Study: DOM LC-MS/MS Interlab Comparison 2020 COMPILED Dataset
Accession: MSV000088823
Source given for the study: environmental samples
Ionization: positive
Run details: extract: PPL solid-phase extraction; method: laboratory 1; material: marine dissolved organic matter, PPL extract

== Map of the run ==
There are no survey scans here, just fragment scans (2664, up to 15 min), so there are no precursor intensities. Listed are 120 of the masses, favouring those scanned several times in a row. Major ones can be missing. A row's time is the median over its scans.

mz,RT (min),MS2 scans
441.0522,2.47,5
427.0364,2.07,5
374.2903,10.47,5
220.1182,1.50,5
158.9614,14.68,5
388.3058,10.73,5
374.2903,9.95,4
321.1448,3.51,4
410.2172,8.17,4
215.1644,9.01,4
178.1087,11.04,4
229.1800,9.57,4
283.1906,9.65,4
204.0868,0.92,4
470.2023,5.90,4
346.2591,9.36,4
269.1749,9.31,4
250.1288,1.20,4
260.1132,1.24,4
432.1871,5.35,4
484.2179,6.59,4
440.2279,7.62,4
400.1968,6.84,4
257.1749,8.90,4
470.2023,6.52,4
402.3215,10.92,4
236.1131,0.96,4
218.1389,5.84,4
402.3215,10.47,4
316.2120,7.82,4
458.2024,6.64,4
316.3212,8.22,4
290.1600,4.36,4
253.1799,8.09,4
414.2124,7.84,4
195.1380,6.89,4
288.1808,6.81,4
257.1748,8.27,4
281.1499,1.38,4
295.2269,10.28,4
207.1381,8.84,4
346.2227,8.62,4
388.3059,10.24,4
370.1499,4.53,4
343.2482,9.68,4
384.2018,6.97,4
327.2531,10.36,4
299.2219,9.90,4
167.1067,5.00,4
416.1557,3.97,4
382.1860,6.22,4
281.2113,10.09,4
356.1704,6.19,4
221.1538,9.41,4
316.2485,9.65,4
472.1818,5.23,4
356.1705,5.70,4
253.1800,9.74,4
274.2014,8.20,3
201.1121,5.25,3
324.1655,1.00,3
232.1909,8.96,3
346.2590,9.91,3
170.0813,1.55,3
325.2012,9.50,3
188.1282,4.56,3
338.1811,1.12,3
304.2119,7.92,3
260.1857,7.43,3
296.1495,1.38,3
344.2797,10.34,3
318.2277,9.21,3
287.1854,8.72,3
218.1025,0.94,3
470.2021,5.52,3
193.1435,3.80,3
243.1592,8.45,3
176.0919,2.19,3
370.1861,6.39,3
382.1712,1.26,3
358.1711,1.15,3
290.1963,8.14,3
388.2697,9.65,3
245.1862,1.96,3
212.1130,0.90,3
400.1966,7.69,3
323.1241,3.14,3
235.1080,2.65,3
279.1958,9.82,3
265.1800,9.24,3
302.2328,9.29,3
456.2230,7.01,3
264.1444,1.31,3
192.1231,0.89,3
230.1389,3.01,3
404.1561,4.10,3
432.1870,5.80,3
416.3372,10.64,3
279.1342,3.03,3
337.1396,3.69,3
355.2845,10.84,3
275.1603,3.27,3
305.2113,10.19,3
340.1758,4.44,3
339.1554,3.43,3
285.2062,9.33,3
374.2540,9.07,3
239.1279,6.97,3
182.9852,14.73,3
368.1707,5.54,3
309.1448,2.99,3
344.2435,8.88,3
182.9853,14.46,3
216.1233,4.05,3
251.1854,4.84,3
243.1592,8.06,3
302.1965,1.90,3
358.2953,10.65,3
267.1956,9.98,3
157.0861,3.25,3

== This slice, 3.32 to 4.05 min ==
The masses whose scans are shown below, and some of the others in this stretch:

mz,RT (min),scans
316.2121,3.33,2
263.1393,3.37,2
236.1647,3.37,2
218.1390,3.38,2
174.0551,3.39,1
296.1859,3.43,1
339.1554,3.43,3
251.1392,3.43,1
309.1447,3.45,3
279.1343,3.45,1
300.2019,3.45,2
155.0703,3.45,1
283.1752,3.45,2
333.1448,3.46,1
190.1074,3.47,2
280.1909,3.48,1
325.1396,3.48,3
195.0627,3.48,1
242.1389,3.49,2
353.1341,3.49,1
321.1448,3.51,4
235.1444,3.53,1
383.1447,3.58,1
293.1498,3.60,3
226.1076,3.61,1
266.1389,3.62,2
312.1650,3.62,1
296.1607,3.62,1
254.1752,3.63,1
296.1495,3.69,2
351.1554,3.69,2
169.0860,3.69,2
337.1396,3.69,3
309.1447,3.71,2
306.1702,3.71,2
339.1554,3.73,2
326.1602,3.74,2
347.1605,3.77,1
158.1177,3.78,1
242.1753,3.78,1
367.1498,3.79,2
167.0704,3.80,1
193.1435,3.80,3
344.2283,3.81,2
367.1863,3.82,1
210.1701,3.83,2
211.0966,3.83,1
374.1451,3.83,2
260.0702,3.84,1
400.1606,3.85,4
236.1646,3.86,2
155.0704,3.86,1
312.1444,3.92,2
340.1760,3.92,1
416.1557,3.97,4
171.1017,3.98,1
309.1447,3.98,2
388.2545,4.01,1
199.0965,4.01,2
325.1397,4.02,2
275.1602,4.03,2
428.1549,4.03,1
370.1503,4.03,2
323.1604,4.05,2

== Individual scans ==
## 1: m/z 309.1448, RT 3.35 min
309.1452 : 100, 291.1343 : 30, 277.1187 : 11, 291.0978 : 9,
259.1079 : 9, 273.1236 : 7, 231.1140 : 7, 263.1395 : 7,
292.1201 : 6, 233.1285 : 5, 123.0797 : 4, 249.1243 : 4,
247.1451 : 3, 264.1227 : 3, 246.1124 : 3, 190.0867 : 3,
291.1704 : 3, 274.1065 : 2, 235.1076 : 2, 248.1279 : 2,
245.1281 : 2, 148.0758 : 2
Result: The ion is C15H21N2O5+. Confidence 1.00.
Peak formulas, by exact mass:
309.1452 C15H21N2O5+ precursor
291.1343 C15H19N2O4+ (H2O lost)
277.1187 C14H17N2O4+ (CH4O lost)
273.1236 C15H17N2O3+ (2 H2O lost)
264.1227 C14H18NO4+ (CH3NO lost)
263.1395 C14H19N2O3+ (CH2O2 lost)
259.1079 C14H15N2O3+
249.1243 C13H17N2O3+ (C2H4O2 lost)
248.1279 C14H18NO3+ (CH3NO2 lost)
247.1451 C14H19N2O2+ (CH2O3 lost)
246.1124 C14H16NO3+ (CH5NO2 lost)
245.1281 C14H17N2O2+ (CH2O2 + H2O lost)
235.1076 C12H15N2O3+ (C3H6O2 lost)
233.1285 C13H17N2O2+ (C2H4O3 lost)
231.1140 C13H15N2O2+ (C2H6O3 lost)
190.0867 C11H12NO2+
148.0758 C9H10NO+
123.0797 C8H11O+

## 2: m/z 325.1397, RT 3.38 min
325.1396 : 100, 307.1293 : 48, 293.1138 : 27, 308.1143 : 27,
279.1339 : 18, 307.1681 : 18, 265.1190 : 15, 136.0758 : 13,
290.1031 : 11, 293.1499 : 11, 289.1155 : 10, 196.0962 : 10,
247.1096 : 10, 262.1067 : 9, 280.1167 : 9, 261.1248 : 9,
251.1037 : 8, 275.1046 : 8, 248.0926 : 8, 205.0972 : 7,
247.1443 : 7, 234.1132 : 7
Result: The ion is C15H21N2O6+. Confidence 0.99.
Peak formulas, by exact mass:
325.1396 C15H21N2O6+ precursor
307.1293 C15H19N2O5+ (H2O lost)
293.1138 C14H17N2O5+ (CH4O lost)
290.1031 C15H16NO5+ (H2O + NH3 lost)
279.1339 C14H19N2O4+ (CH2O2 lost)
265.1190 C13H17N2O4+ (C2H4O2 lost)
262.1067 C14H16NO4+ (CH5NO2 lost)
251.1037 C12H15N2O4+ (C3H6O2 lost)
248.0926 C13H14NO4+ (C2H7NO2 lost)
247.1443 C14H19N2O2+ (CH2O4 lost)
234.1132 C13H16NO3+ (C2H5NO3 lost)
205.0972 C11H13N2O2+
196.0962 C10H14NO3+
136.0758 C8H10NO+

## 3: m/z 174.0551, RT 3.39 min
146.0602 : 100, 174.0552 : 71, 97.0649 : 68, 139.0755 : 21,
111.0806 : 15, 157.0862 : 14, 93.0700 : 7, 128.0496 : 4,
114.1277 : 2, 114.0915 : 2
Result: [M+H]+ of C10H7NO2; a weak lead is 2-quinolinecarboxylic acid, O=C(O)c1ccc2ccccc2n1 or something close to it.

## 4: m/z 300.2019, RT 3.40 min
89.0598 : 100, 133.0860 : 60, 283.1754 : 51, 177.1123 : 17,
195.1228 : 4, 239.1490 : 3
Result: Hexaethylene glycol, OCCOCCOCCOCCOCCOCCO; C12H26O7, [M+NH4]+. No standard was run. Confidence 0.95. Likely class: Organooxygen compounds.
Ranked candidates for C12H26O7 [M+NH4]+:
95% Hexaethylene glycol, OCCOCCOCCOCCOCCOCCO
5% not listed
Peak formulas, by exact mass:
283.1754 C12H27O7+ (NH3 lost)
133.0860 C6H13O3+
89.0598 C4H9O2+

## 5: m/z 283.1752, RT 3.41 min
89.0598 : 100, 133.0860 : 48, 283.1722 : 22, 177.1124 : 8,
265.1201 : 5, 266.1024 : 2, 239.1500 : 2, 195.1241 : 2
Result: Elutes with scan 4, and together they fit one molecule, C12H26O7, as [M+NH4]+ there and [M+H]+ here. Hexaethylene glycol, C12H26O7, [M+H]+, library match (level 2). SMILES C(COCCOCCO)OCCOCCOCCO.
Peak formulas, by exact mass:
283.1722 C12H27O7+ precursor
239.1500 C10H23O6+ (C2H4O lost)
177.1124 C8H17O4+
133.0860 C6H13O3+
89.0598 C4H9O2+

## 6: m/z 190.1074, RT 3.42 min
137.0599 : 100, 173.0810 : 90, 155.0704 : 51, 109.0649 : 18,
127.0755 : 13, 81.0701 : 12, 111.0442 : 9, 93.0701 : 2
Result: The ion is C8H16NO4+. Confidence 1.00.
Peak formulas, by exact mass:
173.0810 C8H13O4+ (NH3 lost)
155.0704 C8H11O3+ (H2O + NH3 lost)
137.0599 C8H9O2+ (2 H2O + NH3 lost)
127.0755 C7H11O2+ (CH5NO2 lost)
111.0442 C6H7O2+
109.0649 C7H9O+
81.0701 C6H9+

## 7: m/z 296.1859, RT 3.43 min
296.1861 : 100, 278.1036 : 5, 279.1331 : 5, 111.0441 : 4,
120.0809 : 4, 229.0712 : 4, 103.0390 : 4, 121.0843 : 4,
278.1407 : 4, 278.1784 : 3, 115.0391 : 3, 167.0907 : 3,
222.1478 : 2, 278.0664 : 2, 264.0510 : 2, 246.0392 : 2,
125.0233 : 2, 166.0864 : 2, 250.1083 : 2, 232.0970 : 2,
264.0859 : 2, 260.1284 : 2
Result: Best ion formula, uncertain: C16H26NO4+. This scan alone may not settle the call.

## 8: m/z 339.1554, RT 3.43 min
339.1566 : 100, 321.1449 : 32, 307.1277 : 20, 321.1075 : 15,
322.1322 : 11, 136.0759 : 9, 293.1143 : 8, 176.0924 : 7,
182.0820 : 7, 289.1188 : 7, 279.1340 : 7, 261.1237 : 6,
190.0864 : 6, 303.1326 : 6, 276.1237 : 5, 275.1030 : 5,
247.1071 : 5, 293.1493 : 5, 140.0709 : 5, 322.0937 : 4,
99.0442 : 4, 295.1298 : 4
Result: The ion is C16H23N2O6+. Confidence 0.99.
Peak formulas, by exact mass:
339.1566 C16H23N2O6+ precursor
321.1449 C16H21N2O5+ (H2O lost)
295.1298 C14H19N2O5+ (C2H4O lost)
293.1493 C15H21N2O4+ (CH2O2 lost)
293.1143 C14H17N2O5+ (C2H6O lost)
289.1188 C15H17N2O4+
279.1340 C14H19N2O4+ (C2H4O2 lost)
276.1237 C15H18NO4+ (CH5NO2 lost)
275.1030 C14H15N2O4+
261.1237 C14H17N2O3+ (C2H6O3 lost)
247.1071 C13H15N2O3+ (C3H8O3 lost)
190.0864 C11H12NO2+
182.0820 C9H12NO3+
176.0924 C7H14NO4+
140.0709 C7H10NO2+
136.0759 C8H10NO+
99.0442 C5H7O2+

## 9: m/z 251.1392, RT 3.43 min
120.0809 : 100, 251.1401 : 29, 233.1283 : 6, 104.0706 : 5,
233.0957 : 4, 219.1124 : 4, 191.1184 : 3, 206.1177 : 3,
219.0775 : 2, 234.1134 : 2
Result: Ion C13H19N2O3+, likely [M+H]+ of C13H18N2O3; structure open. Confidence 0.93. Likely class: Carboxylic acids and derivatives.
Ranked candidates for C13H18N2O3 [M+H]+:
13% CC(C(=O)NCC(=O)O)C(N)Cc1ccccc1 (in silico)
87% not listed
Peak formulas, by exact mass:
251.1401 C13H19N2O3+ precursor
233.1283 C13H17N2O2+ (H2O lost)
120.0809 C8H10N+
104.0706 C4H10NO2+

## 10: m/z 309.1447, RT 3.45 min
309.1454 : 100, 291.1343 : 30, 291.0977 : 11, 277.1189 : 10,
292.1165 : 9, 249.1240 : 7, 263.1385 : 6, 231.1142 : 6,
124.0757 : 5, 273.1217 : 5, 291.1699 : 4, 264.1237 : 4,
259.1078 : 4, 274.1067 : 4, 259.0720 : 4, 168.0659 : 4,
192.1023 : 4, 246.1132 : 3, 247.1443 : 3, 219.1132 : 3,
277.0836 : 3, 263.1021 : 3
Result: The ion is C15H21N2O5+. Confidence 1.00.
Peak formulas, by exact mass:
309.1454 C15H21N2O5+ precursor
291.1343 C15H19N2O4+ (H2O lost)
277.1189 C14H17N2O4+ (CH4O lost)
264.1237 C14H18NO4+ (CH3NO lost)
263.1385 C14H19N2O3+ (CH2O2 lost)
263.1021 C13H15N2O4+ (C2H6O lost)
259.1078 C14H15N2O3+
249.1240 C13H17N2O3+ (C2H4O2 lost)
247.1443 C14H19N2O2+ (CH2O3 lost)
246.1132 C14H16NO3+ (CH5NO2 lost)
219.1132 C12H15N2O2+ (C3H6O3 lost)
192.1023 C11H14NO2+
168.0659 C8H10NO3+
124.0757 C7H10NO+

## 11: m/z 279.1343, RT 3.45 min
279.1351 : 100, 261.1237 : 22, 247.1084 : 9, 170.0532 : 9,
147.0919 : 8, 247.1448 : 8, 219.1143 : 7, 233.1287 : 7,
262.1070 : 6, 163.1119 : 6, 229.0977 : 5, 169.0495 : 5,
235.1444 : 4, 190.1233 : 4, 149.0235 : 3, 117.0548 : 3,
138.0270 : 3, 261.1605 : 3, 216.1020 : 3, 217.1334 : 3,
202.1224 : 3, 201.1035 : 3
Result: Ion C14H19N2O4+, likely [M+H]+ of C14H18N2O4; structure open. Confidence 0.75.
Peak formulas, by exact mass:
279.1351 C14H19N2O4+ precursor
262.1070 C14H16NO4+ (NH3 lost)
261.1237 C14H17N2O3+ (H2O lost)
247.1084 C13H15N2O3+ (CH4O lost)
235.1444 C13H19N2O2+ (CO2 lost)
233.1287 C13H17N2O2+ (CH2O2 lost)
229.0977 C13H13N2O2+
217.1334 C13H17N2O+ (CH2O3 lost)
216.1020 C13H14NO2+ (CH5NO2 lost)
202.1224 C13H16NO+ (CH3NO3 lost)
190.1233 C12H16NO+ (C2H3NO3 lost)
169.0495 C8H9O4+
163.1119 C11H15O+
149.0235 C8H5O3+
147.0919 C9H11N2+
117.0548 C5H9O3+

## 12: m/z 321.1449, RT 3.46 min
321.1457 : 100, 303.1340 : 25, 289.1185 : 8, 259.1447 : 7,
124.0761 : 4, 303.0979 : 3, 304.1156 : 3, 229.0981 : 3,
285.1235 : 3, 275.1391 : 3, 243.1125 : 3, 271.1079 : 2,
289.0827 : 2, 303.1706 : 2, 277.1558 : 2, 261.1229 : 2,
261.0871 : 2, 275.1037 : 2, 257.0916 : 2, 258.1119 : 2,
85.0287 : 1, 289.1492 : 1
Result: The ion is C16H21N2O5+. Confidence 1.00.
Peak formulas, by exact mass:
321.1457 C16H21N2O5+ precursor
303.1340 C16H19N2O4+ (H2O lost)
289.1185 C15H17N2O4+ (CH4O lost)
285.1235 C16H17N2O3+ (2 H2O lost)
277.1558 C15H21N2O3+ (CO2 lost)
275.1391 C15H19N2O3+ (CH2O2 lost)
275.1037 C14H15N2O4+ (C2H6O lost)
271.1079 C15H15N2O3+
261.1229 C14H17N2O3+ (C2H4O2 lost)
261.0871 C13H13N2O4+ (C3H8O lost)
259.1447 C15H19N2O2+ (CH2O3 lost)
258.1119 C15H16NO3+ (CH5NO2 lost)
257.0916 C14H13N2O3+
243.1125 C14H15N2O2+ (C2H6O3 lost)
229.0981 C13H13N2O2+ (C3H8O3 lost)
124.0761 C7H10NO+
85.0287 C4H5O2+

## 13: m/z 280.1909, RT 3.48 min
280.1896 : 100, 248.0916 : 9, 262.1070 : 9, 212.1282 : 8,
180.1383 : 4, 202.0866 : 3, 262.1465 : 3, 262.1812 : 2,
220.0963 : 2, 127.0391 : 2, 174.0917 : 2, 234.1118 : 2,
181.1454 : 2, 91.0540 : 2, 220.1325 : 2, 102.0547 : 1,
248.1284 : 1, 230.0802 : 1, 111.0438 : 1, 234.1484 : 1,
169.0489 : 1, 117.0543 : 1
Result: Best ion formula, uncertain: C16H26NO3+.

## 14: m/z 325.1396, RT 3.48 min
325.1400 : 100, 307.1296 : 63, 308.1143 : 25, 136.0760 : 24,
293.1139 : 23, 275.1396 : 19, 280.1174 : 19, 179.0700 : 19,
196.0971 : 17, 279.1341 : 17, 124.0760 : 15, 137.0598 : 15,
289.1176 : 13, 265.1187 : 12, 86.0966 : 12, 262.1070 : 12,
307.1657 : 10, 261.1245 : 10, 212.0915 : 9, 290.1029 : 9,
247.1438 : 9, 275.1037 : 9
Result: Ion C15H21N2O6+, likely [M+H]+ of C15H20N2O6; structure open. Confidence 0.95. Likely class: Carboxylic acids and derivatives.
Peak formulas, by exact mass:
325.1400 C15H21N2O6+ precursor
307.1296 C15H19N2O5+ (H2O lost)
293.1139 C14H17N2O5+ (CH4O lost)
290.1029 C15H16NO5+ (H2O + NH3 lost)
280.1174 C14H18NO5+ (CH3NO lost)
279.1341 C14H19N2O4+ (CH2O2 lost)
275.1037 C14H15N2O4+
265.1187 C13H17N2O4+ (C2H4O2 lost)
262.1070 C14H16NO4+ (CH5NO2 lost)
261.1245 C14H17N2O3+ (CH2O2 + H2O lost)
247.1438 C14H19N2O2+ (CH2O4 lost)
212.0915 C10H14NO4+
196.0971 C10H14NO3+
179.0700 C10H11O3+
137.0598 C8H9O2+
136.0760 C8H10NO+
124.0760 C7H10NO+
86.0966 C5H12N+

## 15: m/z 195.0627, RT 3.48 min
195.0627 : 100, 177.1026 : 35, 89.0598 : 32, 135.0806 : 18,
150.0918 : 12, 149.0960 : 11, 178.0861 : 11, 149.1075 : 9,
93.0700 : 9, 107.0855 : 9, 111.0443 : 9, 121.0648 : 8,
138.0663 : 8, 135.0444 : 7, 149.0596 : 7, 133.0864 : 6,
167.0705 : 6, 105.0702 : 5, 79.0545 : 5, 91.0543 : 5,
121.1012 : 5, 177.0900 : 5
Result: Ion C8H12NaO4+, likely [M+Na]+ of C8H12O4; structure open.

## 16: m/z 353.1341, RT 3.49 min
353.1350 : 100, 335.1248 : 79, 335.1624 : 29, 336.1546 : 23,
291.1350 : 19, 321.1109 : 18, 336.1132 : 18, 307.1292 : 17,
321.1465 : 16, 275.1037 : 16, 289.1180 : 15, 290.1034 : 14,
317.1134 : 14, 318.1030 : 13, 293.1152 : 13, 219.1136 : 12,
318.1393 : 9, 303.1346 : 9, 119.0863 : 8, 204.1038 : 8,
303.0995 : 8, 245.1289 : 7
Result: Best ion formula, uncertain: C16H21N2O7+. This scan alone may not settle the call. Confidence 0.83.
Peak formulas, by exact mass:
353.1350 C16H21N2O7+ precursor
335.1248 C16H19N2O6+ (H2O lost)
317.1134 C16H17N2O5+ (2 H2O lost)
307.1292 C15H19N2O5+ (CH2O2 lost)
291.1350 C15H19N2O4+ (CH2O3 lost)
290.1034 C15H16NO5+ (CH5NO2 lost)
289.1180 C15H17N2O4+ (CH2O2 + H2O lost)
275.1037 C14H15N2O4+ (C2H6O3 lost)
245.1289 C14H17N2O2+
219.1136 C12H15N2O2+
119.0863 C9H11+

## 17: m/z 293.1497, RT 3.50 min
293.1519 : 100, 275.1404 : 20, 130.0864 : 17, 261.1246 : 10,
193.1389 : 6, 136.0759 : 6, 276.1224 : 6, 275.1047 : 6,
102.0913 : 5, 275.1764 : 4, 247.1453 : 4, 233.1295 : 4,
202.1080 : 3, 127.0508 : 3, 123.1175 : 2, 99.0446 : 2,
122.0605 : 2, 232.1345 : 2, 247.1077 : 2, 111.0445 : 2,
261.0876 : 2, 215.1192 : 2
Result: Losses from the precursor: NH3 to 276.1224, H2O to 275.1404, CH4O to 261.1246, CH2O2 to 247.1453. By mass alone: 136.0759 C8H10NO+, 130.0864 C6H12NO2+, 127.0508 C5H7N2O2+, 122.0605 C7H8NO+, 111.0445 C6H7O2+, 102.0913 C5H12NO+, 99.0446 C5H7O2+. Possible markers: 136.0759 (tyrosine immonium).

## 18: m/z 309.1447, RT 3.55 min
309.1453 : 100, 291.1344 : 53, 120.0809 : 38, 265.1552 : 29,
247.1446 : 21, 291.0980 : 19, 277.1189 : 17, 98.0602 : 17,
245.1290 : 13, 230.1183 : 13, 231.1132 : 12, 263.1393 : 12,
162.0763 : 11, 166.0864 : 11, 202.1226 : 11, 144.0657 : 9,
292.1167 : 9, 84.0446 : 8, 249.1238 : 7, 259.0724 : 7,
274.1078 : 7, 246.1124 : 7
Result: The ion is C15H21N2O5+. Confidence 1.00.
Peak formulas, by exact mass:
309.1453 C15H21N2O5+ precursor
291.1344 C15H19N2O4+ (H2O lost)
277.1189 C14H17N2O4+ (CH4O lost)
274.1078 C15H16NO4+ (H2O + NH3 lost)
265.1552 C14H21N2O3+ (CO2 lost)
263.1393 C14H19N2O3+ (CH2O2 lost)
249.1238 C13H17N2O3+ (C2H4O2 lost)
247.1446 C14H19N2O2+ (CH2O3 lost)
246.1124 C14H16NO3+ (CH5NO2 lost)
245.1290 C14H17N2O2+ (CH2O2 + H2O lost)
231.1132 C13H15N2O2+ (C2H6O3 lost)
230.1183 C14H16NO2+ (CH5NO3 lost)
202.1226 C13H16NO+
166.0864 C9H12NO2+
162.0763 C6H12NO4+
144.0657 C6H10NO3+
120.0809 C8H10N+
98.0602 C5H8NO+
84.0446 C4H6NO+

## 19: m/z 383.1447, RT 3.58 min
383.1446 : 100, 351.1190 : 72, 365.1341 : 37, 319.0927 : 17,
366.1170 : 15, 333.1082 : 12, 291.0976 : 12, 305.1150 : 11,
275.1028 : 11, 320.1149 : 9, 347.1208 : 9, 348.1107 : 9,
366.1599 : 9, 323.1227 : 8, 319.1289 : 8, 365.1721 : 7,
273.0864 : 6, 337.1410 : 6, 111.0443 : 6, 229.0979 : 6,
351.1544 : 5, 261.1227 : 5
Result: Ion C17H23N2O8+, likely [M+H]+ of C17H22N2O8; structure open. Confidence 0.91.
Peak formulas, by exact mass:
383.1446 C17H23N2O8+ precursor
365.1341 C17H21N2O7+ (H2O lost)
351.1190 C16H19N2O7+ (CH4O lost)
333.1082 C16H17N2O6+
319.1289 C16H19N2O5+ (CH2O2 + H2O lost)
319.0927 C15H15N2O6+
291.0976 C14H15N2O5+ (C3H8O3 lost)
275.1028 C14H15N2O4+
273.0864 C14H13N2O4+
229.0979 C13H13N2O2+
111.0443 C6H7O2+

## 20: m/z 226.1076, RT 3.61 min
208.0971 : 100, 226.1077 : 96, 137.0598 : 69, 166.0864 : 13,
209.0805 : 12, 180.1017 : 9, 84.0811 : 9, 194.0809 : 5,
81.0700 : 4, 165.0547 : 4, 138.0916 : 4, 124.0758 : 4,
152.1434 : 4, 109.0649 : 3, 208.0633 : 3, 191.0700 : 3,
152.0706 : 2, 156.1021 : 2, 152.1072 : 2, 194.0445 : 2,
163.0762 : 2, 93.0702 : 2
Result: Ion C11H16NO4+, likely [M+H]+ of C11H15NO4; structure open. Confidence 0.89.
Peak formulas, by exact mass:
226.1077 C11H16NO4+ precursor
209.0805 C11H13O4+ (NH3 lost)
208.0971 C11H14NO3+ (H2O lost)
194.0809 C10H12NO3+ (CH4O lost)
180.1017 C10H14NO2+ (CH2O2 lost)
166.0864 C9H12NO2+ (C2H4O2 lost)
137.0598 C8H9O2+ (C3H7NO2 lost)
84.0811 C5H10N+
81.0700 C6H9+

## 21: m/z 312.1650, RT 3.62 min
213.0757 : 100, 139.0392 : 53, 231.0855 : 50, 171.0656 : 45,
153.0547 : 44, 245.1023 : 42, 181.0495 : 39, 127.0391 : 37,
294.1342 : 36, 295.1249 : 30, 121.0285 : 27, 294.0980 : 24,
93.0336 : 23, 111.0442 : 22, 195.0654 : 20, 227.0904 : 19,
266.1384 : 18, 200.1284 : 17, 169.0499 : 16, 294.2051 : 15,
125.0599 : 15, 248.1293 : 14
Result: Ion C12H26NO8+, likely [M+NH4]+ of C12H22O8; structure open. Confidence 0.90.
Peak formulas, by exact mass:
245.1023 C11H17O6+
213.0757 C10H13O5+
200.1284 C10H18NO3+
195.0654 C10H11O4+
181.0495 C9H9O4+
171.0656 C8H11O4+
169.0499 C8H9O4+
153.0547 C8H9O3+
139.0392 C7H7O3+
127.0391 C6H7O3+
125.0599 C7H9O2+
121.0285 C7H5O2+
111.0442 C6H7O2+
93.0336 C6H5O+

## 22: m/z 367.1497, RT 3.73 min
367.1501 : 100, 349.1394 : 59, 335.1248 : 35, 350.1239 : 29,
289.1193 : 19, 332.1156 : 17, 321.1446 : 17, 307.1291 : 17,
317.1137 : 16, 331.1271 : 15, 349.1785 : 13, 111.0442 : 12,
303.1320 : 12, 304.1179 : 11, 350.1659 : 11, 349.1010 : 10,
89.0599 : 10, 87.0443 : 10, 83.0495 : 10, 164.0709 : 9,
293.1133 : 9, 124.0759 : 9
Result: The ion is C17H23N2O7+. Confidence 0.97.
Peak formulas, by exact mass:
367.1501 C17H23N2O7+ precursor
350.1239 C17H20NO7+ (NH3 lost)
349.1394 C17H21N2O6+ (H2O lost)
335.1248 C16H19N2O6+ (CH4O lost)
321.1446 C16H21N2O5+ (CH2O2 lost)
317.1137 C16H17N2O5+
307.1291 C15H19N2O5+ (C2H4O2 lost)
304.1179 C16H18NO5+ (CH5NO2 lost)
303.1320 C13H21NO7+•
293.1133 C14H17N2O5+ (C3H6O2 lost)
289.1193 C15H17N2O4+ (C2H6O3 lost)
164.0709 C9H10NO2+
124.0759 C7H10NO+
111.0442 C6H7O2+
89.0599 C4H9O2+
87.0443 C4H7O2+
83.0495 C5H7O+

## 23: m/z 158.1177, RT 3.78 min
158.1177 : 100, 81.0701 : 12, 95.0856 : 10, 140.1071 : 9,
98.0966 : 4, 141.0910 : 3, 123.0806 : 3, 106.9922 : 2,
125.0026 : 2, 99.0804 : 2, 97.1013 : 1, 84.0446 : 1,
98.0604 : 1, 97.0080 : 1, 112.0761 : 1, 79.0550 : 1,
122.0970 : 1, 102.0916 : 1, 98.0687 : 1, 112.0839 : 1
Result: The ion is C8H16NO2+. Confidence 1.00.
Peak formulas, by exact mass:
158.1177 C8H16NO2+ precursor
141.0910 C8H13O2+ (NH3 lost)
140.1071 C8H14NO+ (H2O lost)
123.0806 C8H11O+ (H2O + NH3 lost)
122.0970 C8H12N+ (2 H2O lost)
112.0761 C6H10NO+ (C2H6O lost)
102.0916 C5H12NO+ (C3H4O lost)
99.0804 C6H11O+ (C2H5NO lost)
98.0966 C6H12N+ (C2H4O2 lost)
98.0604 C5H8NO+ (C3H8O lost)
97.1013 C7H13+ (CH3NO2 lost)
95.0856 C7H11+ (CH5NO2 lost)
84.0446 C4H6NO+ (C4H10O lost)
81.0701 C6H9+ (C2H7NO2 lost)
79.0550 C6H7+

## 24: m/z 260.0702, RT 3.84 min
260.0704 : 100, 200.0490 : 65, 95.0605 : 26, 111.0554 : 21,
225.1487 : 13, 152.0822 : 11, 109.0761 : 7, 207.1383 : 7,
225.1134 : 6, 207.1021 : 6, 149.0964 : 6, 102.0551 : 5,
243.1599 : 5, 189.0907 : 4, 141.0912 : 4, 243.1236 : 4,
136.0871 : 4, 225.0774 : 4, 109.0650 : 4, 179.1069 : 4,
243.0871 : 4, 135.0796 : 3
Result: Ion C9H14N3O4S+, likely [M+H]+ of C9H13N3O4S; structure open. Confidence 0.90. Likely class: Carboxylic acids and derivatives.
Peak formulas, by exact mass:
260.0704 C9H14N3O4S+ precursor
200.0490 C7H10N3O2S+ (C2H4O2 lost)
152.0822 C7H10N3O+
141.0912 C8H13O2+
136.0871 C7H10N3+
111.0554 C5H7N2O+
109.0761 C6H9N2+
109.0650 C7H9O+
102.0551 C4H8NO2+
95.0605 C5H7N2+

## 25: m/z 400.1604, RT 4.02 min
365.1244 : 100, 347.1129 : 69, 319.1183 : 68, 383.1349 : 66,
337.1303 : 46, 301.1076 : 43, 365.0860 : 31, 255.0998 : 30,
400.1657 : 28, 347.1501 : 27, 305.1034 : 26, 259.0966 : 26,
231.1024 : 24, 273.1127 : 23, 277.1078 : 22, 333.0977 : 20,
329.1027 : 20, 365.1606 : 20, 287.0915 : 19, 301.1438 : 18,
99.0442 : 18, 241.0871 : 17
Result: Ion C18H26NO9+, likely [M+NH4]+ of C18H22O9; structure open. Confidence 0.95.
Peak formulas, by exact mass:
383.1349 C18H23O9+ (NH3 lost)
365.1244 C18H21O8+ (H2O + NH3 lost)
347.1129 C18H19O7+ (2 H2O + NH3 lost)
333.0977 C17H17O7+
329.1027 C18H17O6+
319.1183 C17H19O6+
301.1076 C17H17O5+
287.0915 C16H15O5+
277.1078 C15H17O5+
273.1127 C16H17O4+
259.0966 C15H15O4+
241.0871 C15H13O3+
231.1024 C14H15O3+
99.0442 C5H7O2+

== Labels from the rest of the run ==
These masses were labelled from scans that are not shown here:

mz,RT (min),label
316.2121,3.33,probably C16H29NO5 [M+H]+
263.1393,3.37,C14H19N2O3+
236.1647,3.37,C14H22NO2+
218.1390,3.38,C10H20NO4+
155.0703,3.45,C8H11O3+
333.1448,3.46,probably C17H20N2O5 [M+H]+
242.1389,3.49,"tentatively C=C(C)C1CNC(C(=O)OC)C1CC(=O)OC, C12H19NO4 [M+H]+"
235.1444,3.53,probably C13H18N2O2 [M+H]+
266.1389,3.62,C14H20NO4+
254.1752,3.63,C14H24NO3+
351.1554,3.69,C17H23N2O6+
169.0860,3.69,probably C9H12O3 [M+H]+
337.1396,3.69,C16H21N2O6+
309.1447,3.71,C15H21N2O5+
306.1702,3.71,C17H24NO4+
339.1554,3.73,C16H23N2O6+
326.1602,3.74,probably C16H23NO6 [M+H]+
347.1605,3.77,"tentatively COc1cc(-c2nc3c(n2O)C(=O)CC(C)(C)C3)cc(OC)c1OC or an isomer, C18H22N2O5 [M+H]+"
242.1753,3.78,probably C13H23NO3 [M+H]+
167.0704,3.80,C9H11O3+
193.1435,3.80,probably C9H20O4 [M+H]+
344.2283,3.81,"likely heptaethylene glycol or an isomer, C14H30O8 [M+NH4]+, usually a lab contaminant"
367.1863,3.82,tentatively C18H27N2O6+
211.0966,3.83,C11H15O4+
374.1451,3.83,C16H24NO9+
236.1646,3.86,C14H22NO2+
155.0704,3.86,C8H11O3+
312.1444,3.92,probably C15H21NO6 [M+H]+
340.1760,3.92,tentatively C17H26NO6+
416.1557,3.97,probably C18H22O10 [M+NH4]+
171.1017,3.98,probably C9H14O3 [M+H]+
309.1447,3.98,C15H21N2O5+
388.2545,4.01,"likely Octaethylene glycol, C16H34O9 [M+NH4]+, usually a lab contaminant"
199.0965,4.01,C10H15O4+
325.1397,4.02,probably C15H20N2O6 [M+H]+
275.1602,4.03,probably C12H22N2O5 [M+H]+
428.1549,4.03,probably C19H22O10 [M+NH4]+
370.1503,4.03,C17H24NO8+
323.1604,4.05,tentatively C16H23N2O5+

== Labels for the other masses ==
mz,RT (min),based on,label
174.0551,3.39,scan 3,"tentatively 2-quinolinecarboxylic acid or an isomer, C10H7NO2 [M+H]+"
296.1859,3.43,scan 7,tentatively C16H26NO4+
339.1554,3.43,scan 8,C16H23N2O6+
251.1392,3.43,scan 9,probably C13H18N2O3 [M+H]+
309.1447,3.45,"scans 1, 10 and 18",C15H21N2O5+
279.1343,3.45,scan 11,probably C14H18N2O4 [M+H]+
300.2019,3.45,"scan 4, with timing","probably [M+NH4]+ of the molecule that gives 283.1752 (putatively Hexaethylene glycol), usually a lab contaminant"
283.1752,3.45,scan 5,"putatively Hexaethylene glycol, C12H26O7 [M+H]+, usually a lab contaminant"
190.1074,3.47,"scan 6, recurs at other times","C8H16NO4+ (perhaps background, or a peak's tail)"
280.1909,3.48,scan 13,tentatively C16H26NO3+
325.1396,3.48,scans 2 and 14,probably C15H20N2O6 [M+H]+
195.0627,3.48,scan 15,probably C8H12O4 [M+Na]+
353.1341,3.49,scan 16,tentatively C16H21N2O7+
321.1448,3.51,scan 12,C16H21N2O5+
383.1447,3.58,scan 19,probably C17H22N2O8 [M+H]+
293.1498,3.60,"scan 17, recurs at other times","unknown (perhaps background, or a peak's tail)"
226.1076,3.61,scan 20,probably C11H15NO4 [M+H]+
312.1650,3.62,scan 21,probably C12H22O8 [M+NH4]+
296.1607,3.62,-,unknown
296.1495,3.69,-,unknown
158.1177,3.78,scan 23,C8H16NO2+
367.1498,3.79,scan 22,C17H23N2O7+
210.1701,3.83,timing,probably [M+NH4]+ of the molecule that gives 193.1435 (C9H20O4)
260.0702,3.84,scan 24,probably C9H13N3O4S [M+H]+
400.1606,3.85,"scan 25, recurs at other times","probably C18H22O9 [M+NH4]+ (perhaps background, or a peak's tail)"

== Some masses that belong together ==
- At 3.45 min, 2 masses probably come from one molecule, putatively Hexaethylene glycol (C12H26O7), usually a lab contaminant: 283.1752 [M+H]+ and 300.2019 [M+NH4]+.
- At 3.80 min, 2 masses probably come from one molecule, C9H20O4: 193.1435 [M+H]+ and 210.1701 [M+NH4]+.